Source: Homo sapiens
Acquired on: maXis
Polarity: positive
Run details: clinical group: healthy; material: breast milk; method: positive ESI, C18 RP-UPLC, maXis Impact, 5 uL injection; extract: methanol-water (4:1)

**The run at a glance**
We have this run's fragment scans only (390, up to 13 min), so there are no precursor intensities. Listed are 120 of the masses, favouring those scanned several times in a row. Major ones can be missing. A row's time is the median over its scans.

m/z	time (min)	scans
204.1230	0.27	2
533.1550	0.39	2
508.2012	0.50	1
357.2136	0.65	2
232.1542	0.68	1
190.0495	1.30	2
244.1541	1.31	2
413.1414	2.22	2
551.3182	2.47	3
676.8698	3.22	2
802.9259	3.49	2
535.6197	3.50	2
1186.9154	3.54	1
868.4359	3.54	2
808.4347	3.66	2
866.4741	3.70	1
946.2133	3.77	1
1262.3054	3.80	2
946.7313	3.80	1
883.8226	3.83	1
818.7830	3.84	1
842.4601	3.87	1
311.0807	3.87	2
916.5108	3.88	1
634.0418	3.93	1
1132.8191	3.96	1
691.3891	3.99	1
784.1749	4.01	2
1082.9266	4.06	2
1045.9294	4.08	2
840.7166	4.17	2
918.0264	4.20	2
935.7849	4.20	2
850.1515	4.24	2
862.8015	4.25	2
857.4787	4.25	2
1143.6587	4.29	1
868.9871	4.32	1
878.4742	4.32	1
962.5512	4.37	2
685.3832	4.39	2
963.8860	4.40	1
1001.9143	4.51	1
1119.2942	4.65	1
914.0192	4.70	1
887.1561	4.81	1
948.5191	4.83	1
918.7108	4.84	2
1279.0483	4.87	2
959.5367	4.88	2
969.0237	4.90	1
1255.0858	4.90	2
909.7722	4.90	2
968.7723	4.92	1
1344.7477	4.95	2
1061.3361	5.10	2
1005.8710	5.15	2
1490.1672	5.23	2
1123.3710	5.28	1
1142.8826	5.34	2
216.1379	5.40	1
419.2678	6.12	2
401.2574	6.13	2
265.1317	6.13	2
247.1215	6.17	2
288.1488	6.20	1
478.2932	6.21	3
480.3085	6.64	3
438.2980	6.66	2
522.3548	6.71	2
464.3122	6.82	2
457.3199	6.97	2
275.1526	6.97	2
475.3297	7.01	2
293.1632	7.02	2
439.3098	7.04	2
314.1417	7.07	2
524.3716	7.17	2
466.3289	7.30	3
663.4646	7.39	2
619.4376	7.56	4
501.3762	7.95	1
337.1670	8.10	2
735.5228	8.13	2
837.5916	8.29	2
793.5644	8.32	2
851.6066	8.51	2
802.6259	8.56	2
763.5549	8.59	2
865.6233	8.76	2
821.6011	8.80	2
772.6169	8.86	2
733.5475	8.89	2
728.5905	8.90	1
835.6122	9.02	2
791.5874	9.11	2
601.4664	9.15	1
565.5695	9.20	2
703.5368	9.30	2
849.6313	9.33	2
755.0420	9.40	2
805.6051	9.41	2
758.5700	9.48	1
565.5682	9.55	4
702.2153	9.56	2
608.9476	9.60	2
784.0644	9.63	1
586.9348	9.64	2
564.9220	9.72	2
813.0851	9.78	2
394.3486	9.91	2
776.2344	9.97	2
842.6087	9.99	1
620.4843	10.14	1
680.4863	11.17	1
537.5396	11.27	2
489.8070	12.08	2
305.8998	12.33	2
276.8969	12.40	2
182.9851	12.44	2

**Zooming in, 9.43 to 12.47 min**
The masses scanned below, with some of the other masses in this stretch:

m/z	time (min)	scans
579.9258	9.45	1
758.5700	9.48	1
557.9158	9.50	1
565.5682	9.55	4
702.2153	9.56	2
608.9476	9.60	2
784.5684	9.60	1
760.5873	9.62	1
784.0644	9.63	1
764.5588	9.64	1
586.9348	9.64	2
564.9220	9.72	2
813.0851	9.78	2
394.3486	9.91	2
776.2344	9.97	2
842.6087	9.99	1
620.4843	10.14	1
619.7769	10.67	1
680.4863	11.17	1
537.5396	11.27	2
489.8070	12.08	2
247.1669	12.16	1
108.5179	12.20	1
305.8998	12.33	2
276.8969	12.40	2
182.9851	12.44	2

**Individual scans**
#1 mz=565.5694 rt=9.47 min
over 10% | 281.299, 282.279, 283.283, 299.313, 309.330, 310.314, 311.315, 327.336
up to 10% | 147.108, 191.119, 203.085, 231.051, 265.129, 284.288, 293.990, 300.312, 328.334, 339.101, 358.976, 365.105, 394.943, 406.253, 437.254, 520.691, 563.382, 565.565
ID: Best ion formula, uncertain: C36H73N2O2+. This scan alone may not settle the call.

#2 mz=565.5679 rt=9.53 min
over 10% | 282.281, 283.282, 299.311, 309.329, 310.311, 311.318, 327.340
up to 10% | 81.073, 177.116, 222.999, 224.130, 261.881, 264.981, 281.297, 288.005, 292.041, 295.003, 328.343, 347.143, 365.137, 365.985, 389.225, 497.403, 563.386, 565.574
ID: Best ion formula, uncertain: C36H73N2O2+. This scan alone may not settle the call.

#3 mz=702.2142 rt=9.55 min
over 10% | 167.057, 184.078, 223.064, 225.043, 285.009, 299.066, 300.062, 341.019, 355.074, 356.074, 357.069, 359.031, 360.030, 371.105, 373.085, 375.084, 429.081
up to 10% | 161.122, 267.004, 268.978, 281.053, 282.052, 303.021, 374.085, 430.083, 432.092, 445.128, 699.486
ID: Likely siloxane background ion.

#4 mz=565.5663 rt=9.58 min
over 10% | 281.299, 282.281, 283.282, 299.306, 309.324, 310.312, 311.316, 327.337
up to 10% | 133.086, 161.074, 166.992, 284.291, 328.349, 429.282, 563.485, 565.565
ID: Best ion formula, uncertain: C36H73N2O2+. This spectrum alone may not be enough to confirm it.

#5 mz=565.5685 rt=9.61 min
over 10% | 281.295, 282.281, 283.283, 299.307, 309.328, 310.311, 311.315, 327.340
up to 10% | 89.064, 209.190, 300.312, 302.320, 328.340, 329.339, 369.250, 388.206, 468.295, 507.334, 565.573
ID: Best ion formula, uncertain: C36H73N2O2+. This spectrum alone may not be enough to confirm it.
Ranked candidates for C36H72N2O2 [M+H]+:
  N-[2-(hexadecanoylamino)ethyl]octadecanamide, CCCCCCCCCCCCCCCCCC(=O)NCCNC(=O)CCCCCCCCCCCCCCC (8%)
  CCCCCCCCCCCCCCCC(=O)NCCN(CC)C(=O)CCCCCCCCCCCCCCC (in silico) (4%)
  not listed (88%)
Peak assignments:
  565.573 C36H73N2O2+ precursor
  310.311 C20H40NO+
  309.328 C20H41N2+
  299.307 C18H39N2O+
  281.295 C18H37N2+

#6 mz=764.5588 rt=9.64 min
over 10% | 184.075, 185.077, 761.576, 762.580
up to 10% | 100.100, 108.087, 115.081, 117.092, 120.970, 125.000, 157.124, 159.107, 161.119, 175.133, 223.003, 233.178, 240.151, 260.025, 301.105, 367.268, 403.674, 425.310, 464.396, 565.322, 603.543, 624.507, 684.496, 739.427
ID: Lipid: PC O-36:6 (C44H78NO7P, [M+H]+).
Peak assignments:
  184.075 C12H10NO+
  175.133 C9H19O3+
  117.092 C6H13O2+

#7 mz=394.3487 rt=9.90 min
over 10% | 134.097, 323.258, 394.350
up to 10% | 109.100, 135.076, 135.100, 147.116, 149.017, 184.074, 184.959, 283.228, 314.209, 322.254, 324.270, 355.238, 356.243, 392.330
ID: Tentatively DODPA, CC(C)(C)CC(C)(C)c1ccc(Nc2ccc(C(C)(C)CC(C)(C)C)cc2)cc1 (C28H43N, [M+H]+). This scan alone may not settle the call.
Ranked candidates for C28H43N [M+H]+:
  DODPA, CC(C)(C)CC(C)(C)c1ccc(Nc2ccc(C(C)(C)CC(C)(C)C)cc2)cc1 (64%)
  CCC(C)CC(C)(C)c1ccc(Nc2ccc(C(C)(C)CC(C)(C)C)cc2)cc1 (4%)
  not listed (32%)
Peak assignments:
  394.350 C28H44N+ precursor
  324.270 C23H34N+ (loss of C5H10)
  322.254 C23H32N+ (loss of C5H12)
  134.097 C9H12N+

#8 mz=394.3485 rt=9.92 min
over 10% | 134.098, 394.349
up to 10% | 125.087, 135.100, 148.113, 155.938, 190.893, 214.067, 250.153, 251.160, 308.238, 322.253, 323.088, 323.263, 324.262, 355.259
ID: Ion formula C28H44N+; adduct and structure open. This scan alone may not settle the call.

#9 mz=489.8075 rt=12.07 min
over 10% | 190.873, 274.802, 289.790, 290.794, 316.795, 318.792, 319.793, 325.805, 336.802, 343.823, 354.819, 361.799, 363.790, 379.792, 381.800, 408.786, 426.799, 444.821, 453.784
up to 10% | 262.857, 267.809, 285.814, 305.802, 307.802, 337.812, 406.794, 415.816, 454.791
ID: Likely inorganic or metal-containing ion.

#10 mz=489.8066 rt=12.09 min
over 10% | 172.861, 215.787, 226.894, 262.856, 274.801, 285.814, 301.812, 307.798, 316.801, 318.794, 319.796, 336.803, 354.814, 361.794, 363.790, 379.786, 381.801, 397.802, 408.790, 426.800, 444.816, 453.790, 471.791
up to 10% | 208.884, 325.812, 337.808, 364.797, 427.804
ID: Likely inorganic or metal-containing ion.

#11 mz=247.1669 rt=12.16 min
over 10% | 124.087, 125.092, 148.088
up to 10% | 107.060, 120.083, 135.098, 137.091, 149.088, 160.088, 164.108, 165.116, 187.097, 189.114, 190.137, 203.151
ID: Ion formula C12H19N6+; adduct and structure open. This scan alone may not settle the call.
Peak assignments:
  189.114 C10H13N4+ (loss of C2H6N2)
  148.088 C8H10N3+ (loss of C4H9N3)
  124.087 C6H10N3+
  107.060 C6H7N2+

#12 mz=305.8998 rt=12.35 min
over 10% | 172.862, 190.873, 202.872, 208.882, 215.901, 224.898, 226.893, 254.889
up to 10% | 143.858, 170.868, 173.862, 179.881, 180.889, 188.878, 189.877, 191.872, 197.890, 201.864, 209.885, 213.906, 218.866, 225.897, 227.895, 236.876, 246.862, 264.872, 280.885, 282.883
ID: Likely inorganic or metal-containing ion.

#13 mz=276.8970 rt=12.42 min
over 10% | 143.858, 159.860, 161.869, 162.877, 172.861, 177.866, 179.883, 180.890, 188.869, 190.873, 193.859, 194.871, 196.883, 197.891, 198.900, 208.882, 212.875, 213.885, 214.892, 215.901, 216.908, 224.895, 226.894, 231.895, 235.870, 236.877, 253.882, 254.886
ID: Likely inorganic or metal-containing ion.

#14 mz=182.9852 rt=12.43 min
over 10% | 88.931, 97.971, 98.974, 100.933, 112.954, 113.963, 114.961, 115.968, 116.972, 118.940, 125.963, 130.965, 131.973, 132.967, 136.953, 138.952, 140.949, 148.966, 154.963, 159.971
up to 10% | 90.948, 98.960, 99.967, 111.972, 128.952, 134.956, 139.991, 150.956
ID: Likely inorganic or metal-containing ion.

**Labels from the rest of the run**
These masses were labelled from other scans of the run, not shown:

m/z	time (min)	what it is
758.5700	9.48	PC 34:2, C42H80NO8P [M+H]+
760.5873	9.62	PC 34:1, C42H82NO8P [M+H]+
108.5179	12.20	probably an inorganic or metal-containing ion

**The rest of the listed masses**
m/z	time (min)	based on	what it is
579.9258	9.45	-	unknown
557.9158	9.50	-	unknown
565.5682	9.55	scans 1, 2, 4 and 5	tentatively C36H73N2O2+
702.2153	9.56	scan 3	probably a siloxane background ion
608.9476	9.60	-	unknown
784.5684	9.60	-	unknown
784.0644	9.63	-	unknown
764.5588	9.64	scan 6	PC O-36:6, C44H78NO7P [M+H]+
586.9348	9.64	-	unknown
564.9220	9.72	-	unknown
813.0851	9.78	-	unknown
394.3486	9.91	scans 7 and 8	tentatively DODPA, C28H43N [M+H]+, usually a lab contaminant
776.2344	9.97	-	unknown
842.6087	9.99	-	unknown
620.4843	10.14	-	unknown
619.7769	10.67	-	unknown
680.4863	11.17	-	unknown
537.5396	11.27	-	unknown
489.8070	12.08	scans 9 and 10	probably an inorganic or metal-containing ion
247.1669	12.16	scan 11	probably C12H19N6+
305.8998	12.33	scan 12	probably an inorganic or metal-containing ion
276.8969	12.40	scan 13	probably an inorganic or metal-containing ion
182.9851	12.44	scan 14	probably an inorganic or metal-containing ion